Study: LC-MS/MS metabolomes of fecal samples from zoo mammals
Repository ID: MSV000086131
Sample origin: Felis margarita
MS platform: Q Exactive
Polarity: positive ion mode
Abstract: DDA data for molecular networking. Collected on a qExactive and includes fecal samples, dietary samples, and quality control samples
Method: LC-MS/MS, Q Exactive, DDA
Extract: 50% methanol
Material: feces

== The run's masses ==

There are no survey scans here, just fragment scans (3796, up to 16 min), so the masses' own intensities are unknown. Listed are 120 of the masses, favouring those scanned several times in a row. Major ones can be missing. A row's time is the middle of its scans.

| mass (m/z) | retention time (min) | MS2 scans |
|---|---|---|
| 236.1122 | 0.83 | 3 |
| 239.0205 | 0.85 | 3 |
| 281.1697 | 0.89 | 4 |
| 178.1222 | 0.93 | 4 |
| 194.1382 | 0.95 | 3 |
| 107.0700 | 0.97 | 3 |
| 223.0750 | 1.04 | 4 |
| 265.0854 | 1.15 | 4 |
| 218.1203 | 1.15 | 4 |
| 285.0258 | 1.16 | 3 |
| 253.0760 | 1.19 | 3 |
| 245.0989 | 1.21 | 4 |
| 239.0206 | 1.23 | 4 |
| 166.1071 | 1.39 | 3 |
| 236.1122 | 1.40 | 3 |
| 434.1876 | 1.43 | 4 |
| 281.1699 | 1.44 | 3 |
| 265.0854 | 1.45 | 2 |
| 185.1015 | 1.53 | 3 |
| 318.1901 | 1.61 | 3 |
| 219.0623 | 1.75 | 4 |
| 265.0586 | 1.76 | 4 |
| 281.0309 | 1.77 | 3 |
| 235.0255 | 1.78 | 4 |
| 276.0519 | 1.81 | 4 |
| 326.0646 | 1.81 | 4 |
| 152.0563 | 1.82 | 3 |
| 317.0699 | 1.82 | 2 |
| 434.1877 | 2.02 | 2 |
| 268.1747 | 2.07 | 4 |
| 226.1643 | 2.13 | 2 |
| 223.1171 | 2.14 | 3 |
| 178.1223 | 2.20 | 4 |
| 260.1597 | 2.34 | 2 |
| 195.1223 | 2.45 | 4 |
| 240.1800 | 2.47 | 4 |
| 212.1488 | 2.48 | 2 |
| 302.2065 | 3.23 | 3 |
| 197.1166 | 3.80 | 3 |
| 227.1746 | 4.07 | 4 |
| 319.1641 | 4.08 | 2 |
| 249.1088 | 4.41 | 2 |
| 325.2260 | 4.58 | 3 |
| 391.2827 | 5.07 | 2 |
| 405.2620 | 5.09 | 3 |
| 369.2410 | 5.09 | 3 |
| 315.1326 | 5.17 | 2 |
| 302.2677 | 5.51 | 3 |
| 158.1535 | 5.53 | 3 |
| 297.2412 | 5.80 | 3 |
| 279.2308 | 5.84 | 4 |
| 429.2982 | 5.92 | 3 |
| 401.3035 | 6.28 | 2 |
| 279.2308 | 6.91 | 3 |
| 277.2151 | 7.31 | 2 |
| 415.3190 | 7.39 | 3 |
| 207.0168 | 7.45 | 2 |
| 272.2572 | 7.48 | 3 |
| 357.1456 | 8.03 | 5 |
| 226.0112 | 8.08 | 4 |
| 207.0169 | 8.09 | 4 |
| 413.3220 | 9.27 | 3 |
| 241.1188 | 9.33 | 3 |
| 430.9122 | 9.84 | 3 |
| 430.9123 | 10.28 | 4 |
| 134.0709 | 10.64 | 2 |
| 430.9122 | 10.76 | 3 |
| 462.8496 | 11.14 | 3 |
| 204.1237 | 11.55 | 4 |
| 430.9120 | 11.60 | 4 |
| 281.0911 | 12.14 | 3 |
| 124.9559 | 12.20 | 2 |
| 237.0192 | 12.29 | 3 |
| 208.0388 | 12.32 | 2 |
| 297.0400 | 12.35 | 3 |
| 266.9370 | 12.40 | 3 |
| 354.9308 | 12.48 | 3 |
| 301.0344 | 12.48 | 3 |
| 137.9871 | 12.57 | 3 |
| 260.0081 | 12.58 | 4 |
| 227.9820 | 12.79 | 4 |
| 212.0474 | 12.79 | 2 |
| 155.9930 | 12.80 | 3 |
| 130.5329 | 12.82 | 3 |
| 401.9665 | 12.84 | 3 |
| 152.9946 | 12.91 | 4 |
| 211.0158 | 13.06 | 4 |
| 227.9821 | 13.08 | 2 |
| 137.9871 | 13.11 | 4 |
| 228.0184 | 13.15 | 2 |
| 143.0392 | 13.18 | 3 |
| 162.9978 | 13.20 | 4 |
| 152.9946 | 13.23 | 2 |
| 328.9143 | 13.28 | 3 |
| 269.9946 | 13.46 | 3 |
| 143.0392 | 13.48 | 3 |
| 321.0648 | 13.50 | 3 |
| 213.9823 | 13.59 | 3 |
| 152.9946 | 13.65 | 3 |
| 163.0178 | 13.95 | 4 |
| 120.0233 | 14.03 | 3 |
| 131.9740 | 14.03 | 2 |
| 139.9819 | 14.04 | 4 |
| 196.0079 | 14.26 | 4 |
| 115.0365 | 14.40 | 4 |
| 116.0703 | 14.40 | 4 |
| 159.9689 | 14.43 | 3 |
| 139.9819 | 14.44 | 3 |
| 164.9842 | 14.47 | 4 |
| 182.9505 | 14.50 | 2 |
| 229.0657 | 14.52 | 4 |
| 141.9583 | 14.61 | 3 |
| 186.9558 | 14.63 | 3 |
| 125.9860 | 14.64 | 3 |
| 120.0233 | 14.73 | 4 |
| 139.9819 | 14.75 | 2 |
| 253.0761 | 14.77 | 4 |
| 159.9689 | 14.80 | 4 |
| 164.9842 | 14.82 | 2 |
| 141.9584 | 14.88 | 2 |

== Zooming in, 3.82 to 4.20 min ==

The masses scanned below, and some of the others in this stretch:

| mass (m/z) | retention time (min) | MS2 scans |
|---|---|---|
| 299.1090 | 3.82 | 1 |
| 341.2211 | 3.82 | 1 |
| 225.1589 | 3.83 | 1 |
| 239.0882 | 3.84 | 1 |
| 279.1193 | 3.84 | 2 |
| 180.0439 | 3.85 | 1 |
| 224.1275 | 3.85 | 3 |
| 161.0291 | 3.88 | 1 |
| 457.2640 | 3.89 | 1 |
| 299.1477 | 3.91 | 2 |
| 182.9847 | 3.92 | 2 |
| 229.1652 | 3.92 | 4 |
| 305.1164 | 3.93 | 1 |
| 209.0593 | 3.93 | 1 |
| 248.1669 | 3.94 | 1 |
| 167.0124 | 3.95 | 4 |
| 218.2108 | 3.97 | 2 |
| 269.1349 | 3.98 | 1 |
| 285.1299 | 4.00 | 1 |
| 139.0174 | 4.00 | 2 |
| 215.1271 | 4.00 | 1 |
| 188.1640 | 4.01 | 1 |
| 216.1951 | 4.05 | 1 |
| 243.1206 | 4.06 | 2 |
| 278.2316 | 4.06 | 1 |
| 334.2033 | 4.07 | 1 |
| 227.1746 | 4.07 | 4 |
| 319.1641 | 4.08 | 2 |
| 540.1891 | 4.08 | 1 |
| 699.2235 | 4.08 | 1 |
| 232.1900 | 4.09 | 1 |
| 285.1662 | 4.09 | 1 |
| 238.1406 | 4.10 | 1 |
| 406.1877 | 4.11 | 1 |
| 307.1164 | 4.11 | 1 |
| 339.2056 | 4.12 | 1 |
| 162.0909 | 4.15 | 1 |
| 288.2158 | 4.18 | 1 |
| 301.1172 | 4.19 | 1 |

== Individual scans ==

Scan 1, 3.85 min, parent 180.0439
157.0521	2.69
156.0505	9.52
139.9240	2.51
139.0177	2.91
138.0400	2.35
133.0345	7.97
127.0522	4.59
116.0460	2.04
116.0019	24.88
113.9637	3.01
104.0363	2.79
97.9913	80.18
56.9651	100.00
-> Probably not a sample metabolite as such: calcium adduct ion, CaC6H10N3O+. (p = 0.58)

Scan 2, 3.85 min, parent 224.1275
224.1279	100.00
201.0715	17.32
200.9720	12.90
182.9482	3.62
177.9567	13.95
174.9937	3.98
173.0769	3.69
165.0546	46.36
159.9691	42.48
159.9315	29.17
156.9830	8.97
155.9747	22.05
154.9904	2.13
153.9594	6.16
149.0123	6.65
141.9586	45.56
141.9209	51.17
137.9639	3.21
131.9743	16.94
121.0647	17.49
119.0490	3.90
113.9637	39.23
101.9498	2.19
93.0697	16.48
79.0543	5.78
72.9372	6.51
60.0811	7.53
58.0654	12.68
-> Ion formula probably C12H18NO3+. This ion alone may not settle the call. Much of the strong signal is not assigned to this ion.

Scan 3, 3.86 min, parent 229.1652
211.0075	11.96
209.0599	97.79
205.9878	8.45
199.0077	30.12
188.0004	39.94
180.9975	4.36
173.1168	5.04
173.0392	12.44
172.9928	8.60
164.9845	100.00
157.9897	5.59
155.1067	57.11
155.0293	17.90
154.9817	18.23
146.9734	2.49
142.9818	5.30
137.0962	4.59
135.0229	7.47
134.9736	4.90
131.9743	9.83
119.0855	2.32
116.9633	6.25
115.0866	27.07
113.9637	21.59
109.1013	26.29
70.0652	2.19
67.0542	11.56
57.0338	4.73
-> The ion is C10H21N4O2+. A better scan would help confirm this. Much of the strong signal is not assigned to this ion.

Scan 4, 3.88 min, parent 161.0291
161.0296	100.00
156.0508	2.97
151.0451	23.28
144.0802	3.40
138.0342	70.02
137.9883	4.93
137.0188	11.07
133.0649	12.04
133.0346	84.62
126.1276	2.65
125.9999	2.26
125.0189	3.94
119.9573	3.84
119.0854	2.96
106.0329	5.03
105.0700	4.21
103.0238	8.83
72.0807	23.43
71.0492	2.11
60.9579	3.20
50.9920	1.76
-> Probably not a sample metabolite as such: magnesium adduct ion, MgC4H9O5+. (p = 0.55)

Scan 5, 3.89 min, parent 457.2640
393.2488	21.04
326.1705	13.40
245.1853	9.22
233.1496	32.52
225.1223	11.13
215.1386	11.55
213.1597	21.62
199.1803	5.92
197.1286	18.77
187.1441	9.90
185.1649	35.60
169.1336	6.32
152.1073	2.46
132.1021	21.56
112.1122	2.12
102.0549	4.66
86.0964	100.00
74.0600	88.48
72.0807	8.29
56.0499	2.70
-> Ion C21H37N4O7+, likely [M+H]+ of C21H36N4O7; structure open. (p = 0.84).
Peak assignments: 72.0807 C4H10N+; 74.0600 C3H8NO+; 86.0964 C5H12N+; 102.0549 C4H8NO2+; 132.1021 C6H14NO2+; 169.1336 C9H17N2O+; 185.1649 C10H21N2O+; 187.1441 C9H19N2O2+; 197.1286 C10H17N2O2+; 199.1803 C11H23N2O+; 213.1597 C11H21N2O2+; 215.1386 C10H19N2O3+; 233.1496 C10H21N2O4+; 245.1853 C12H25N2O3+; 326.1705 C15H24N3O5+; 393.2488 C20H33N4O4+

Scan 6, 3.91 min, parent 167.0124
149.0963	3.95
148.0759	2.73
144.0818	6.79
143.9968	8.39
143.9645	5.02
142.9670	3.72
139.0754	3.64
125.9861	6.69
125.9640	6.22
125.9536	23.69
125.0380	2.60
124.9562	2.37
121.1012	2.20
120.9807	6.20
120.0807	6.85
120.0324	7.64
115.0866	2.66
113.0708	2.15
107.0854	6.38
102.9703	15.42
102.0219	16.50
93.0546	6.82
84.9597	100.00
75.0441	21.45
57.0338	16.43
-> Probably not a sample metabolite as such: calcium adduct ion, CaC5H7N2O2+. (p = 0.60)

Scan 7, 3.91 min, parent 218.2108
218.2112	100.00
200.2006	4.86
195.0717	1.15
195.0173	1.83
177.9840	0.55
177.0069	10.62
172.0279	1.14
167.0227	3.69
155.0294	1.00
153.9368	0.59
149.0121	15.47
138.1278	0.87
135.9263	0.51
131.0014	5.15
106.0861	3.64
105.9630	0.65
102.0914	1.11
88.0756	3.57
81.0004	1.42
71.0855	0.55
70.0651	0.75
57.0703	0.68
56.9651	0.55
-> The ion is C12H28NO2+. A better scan would help confirm this.

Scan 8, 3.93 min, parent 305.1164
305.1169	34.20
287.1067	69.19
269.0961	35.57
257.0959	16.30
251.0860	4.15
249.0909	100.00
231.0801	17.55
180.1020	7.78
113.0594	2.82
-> Level 4: C20H17O3+.
Peak assignments: 231.0801 C17H11O+; 249.0909 C17H13O2+; 251.0860 C20H11+; 257.0959 C19H13O+; 269.0961 C20H13O+; 287.1067 C20H15O2+; 305.1169 C20H17O3+ precursor

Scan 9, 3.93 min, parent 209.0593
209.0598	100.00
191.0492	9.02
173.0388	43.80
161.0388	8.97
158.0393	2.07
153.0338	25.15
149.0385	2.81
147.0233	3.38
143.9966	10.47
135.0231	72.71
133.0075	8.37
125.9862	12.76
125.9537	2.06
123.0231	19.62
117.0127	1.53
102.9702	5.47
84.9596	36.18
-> Losses from the precursor: H2O to 191.0492, 2 H2O to 173.0388.

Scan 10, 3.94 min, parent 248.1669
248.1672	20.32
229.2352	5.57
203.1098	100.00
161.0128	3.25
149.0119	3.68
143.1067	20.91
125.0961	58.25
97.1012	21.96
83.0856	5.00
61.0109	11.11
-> Formula candidates: C12H26NO2S+ 0.87. If right, neutral C12H25NO2S, [M+H]+. If C12H26NO2S+: fragments: 203.1098 C10H19O2S+, 143.1067 C8H15O2+, 125.0961 C8H13O+, 97.1012 C7H13+, 83.0856 C6H11+, 61.0109 C2H5S+. Losses from the precursor: C2H7N to 203.1098.

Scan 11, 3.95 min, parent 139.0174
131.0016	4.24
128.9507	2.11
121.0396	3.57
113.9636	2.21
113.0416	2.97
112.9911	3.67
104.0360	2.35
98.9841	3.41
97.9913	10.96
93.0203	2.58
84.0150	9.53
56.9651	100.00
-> Probably not a sample metabolite as such: calcium adduct ion, CaC4H7N2O+. (p = 0.92)

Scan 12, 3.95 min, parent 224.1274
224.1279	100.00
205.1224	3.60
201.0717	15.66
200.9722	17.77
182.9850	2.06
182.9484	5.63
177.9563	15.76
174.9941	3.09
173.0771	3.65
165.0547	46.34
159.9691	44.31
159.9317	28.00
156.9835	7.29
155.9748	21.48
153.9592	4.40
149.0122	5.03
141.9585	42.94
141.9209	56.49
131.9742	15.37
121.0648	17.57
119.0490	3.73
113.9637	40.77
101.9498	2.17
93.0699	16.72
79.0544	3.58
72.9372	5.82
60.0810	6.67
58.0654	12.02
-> Ion formula probably C12H18NO3+. This spectrum alone may not be enough to confirm it. Much of the strong signal is not assigned to this ion.

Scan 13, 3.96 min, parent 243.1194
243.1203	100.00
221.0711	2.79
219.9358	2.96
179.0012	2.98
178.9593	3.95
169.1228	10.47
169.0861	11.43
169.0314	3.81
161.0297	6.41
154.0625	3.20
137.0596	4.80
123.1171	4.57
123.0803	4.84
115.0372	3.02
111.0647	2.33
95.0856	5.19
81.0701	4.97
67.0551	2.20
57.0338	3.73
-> Small ions: 81.0701 C6H9+, 57.0338 C3H5O+.

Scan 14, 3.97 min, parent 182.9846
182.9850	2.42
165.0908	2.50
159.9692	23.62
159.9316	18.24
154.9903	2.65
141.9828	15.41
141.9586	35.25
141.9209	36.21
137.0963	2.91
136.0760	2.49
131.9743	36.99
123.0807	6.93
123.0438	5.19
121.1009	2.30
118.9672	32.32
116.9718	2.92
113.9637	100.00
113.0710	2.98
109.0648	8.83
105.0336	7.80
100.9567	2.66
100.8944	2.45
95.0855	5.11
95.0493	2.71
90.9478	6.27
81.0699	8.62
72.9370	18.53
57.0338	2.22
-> Reads as inorganic or metal-containing ion. A better scan would help confirm this. (p = 0.78)

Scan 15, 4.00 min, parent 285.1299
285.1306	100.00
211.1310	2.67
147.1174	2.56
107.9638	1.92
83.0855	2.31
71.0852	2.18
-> Ion formula probably C12H22NaO6+. (p = 0.84).
Peak assignments: 71.0852 C5H11+; 83.0855 C6H11+; 147.1174 C11H15+; 211.1310 C10H20NaO3+; 285.1306 C12H22NaO6+ precursor

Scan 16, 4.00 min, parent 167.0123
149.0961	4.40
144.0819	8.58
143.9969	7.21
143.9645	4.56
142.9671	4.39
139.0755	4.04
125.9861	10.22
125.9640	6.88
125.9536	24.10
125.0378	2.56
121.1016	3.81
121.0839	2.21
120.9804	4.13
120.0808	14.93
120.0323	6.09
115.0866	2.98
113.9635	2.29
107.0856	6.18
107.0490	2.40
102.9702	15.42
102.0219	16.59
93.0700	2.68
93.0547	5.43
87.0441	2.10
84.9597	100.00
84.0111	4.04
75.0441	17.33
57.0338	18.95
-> Probably not a sample metabolite as such: calcium adduct ion, CaC5H7N2O2+. A better scan would help confirm this. (p = 0.84)

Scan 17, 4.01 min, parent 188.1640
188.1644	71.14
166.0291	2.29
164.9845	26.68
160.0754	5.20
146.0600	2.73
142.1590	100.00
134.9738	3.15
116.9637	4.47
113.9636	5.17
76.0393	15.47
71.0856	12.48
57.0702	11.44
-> Ion C10H22NO2+, likely [M+H]+ of C10H21NO2; structure open. (p = 0.99). Class: Carboxylic acids and derivatives.
Possible structures for C10H21NO2 [M+H]+ (probability): 2-(octylamino)acetic acid, CCCCCCCCNCC(=O)O (0.24); none of these (0.76)
Peak assignments: 57.0702 C4H9+; 71.0856 C5H11+; 76.0393 C2H6NO2+; 142.1590 C9H20N+; 188.1644 C10H22NO2+ precursor

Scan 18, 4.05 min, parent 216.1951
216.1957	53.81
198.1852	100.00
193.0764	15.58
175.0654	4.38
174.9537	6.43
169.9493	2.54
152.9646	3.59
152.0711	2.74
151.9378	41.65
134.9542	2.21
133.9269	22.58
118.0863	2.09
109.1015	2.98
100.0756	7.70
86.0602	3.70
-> Ion C12H26NO2+, likely [M+H]+ of C12H25NO2; structure open. (p = 0.92).
Peak assignments: 100.0756 C5H10NO+; 198.1852 C12H24NO+; 216.1957 C12H26NO2+ precursor

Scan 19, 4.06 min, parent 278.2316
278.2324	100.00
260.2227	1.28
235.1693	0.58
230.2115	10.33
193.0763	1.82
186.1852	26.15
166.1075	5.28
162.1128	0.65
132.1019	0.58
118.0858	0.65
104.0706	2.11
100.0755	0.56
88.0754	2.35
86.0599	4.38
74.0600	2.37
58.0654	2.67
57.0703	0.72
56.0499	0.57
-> Ion C14H32NO4+, likely [M+H]+ of C14H31NO4; structure open. (p = 0.92). Class: Organonitrogen compounds.
Possible structures for C14H31NO4 [M+H]+ (probability): CCCCCCCC[N+]([O-])(CCO)CCOCCO (in silico) (0.18); 3-[2,3-dihydroxypropyl(octyl)amino]propane-1,2-diol, CCCCCCCCN(CC(O)CO)CC(O)CO (0.04); none of these (0.78)
Peak assignments: 58.0654 C3H8N+; 74.0600 C3H8NO+; 86.0599 C4H8NO+; 88.0754 C4H10NO+; 104.0706 C4H10NO2+; 166.1075 C6H16NO4+; 186.1852 C11H24NO+; 230.2115 C13H28NO2+; 260.2227 C14H30NO3+; 278.2324 C14H32NO4+ precursor

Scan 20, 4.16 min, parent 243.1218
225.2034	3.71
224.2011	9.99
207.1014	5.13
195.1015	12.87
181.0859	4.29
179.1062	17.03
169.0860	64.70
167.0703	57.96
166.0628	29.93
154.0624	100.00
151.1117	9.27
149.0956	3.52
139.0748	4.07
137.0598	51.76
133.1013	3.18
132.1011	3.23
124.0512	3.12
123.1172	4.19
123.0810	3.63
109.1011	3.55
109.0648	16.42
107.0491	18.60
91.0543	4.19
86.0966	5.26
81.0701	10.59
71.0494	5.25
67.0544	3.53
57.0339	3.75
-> Ion C12H19O5+, likely [M+H]+ of C12H18O5; structure open. (p = 0.99).
Possible structures for C12H18O5 [M+H]+ (probability): COc1cc(C)cc(OC)c1OCC(O)CO (in silico) (0.12); 3-(2,5-dimethoxy-4-methylphenoxy)propane-1,2-diol, COc1cc(OCC(O)CO)c(OC)cc1C (0.03); none of these (0.85)
Peak assignments: 71.0494 C4H7O+; 81.0701 C6H9+; 91.0543 C7H7+; 107.0491 C7H7O+; 109.0648 C7H9O+; 123.1172 C9H15+; 137.0598 C8H9O2+; 139.0748 C8H11O2+; 151.1117 C10H15O+; 154.0624 C8H10O3+•; 166.0628 C9H10O3+•; 167.0703 C9H11O3+; 169.0860 C9H13O3+; 179.1062 C11H15O2+; 181.0859 C10H13O3+; 195.1015 C11H15O3+; 207.1014 C12H15O3+

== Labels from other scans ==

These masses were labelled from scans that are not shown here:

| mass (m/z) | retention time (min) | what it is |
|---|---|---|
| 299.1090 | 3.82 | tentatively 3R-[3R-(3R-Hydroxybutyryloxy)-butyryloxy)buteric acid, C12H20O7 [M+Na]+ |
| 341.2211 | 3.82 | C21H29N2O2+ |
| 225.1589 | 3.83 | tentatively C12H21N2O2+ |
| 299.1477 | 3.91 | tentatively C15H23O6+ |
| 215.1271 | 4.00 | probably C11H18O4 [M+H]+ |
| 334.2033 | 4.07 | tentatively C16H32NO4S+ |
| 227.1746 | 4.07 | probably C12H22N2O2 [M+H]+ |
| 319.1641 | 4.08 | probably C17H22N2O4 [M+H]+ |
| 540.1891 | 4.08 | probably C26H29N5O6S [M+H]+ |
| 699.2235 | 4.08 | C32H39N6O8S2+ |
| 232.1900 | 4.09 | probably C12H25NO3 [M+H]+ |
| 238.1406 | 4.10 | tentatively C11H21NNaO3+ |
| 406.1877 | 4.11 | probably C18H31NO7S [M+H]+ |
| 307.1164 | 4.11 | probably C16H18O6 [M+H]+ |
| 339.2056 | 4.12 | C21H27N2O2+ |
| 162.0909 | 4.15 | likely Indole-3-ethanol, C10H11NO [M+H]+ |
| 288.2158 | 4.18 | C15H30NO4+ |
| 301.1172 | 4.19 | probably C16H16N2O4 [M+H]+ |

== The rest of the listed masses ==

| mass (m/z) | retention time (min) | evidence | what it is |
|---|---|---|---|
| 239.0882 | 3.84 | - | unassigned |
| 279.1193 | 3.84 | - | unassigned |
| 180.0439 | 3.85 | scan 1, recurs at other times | probably a calcium adduct ion (perhaps background, or a peak's tail) |
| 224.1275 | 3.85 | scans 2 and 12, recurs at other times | tentatively C12H18NO3+ (the spectrum may be mixed) (perhaps background, or a peak's tail) |
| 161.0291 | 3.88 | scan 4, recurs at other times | probably a magnesium adduct ion (perhaps background, or a peak's tail) |
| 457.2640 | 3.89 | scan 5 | probably C21H36N4O7 [M+H]+ |
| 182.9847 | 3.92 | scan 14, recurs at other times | probably an inorganic or metal-containing ion (perhaps background, or a peak's tail) |
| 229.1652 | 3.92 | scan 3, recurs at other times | probably C10H21N4O2+ (the spectrum may be mixed) (perhaps background, or a peak's tail) |
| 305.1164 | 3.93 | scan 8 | C20H17O3+ |
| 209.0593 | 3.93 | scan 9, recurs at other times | unassigned (perhaps background, or a peak's tail) |
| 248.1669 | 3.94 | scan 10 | unassigned |
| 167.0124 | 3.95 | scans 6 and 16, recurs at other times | probably a calcium adduct ion (perhaps background, or a peak's tail) |
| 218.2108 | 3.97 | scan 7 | probably C12H28NO2+ |
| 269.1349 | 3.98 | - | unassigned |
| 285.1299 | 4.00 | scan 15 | tentatively C12H22NaO6+ |
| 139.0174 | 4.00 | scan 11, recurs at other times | probably a calcium adduct ion (perhaps background, or a peak's tail) |
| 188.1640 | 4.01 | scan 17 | probably C10H21NO2 [M+H]+ |
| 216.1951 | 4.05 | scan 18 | probably C12H25NO2 [M+H]+ |
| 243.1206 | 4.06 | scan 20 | probably C12H18O5 [M+H]+ |
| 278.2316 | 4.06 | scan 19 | probably C14H31NO4 [M+H]+ |
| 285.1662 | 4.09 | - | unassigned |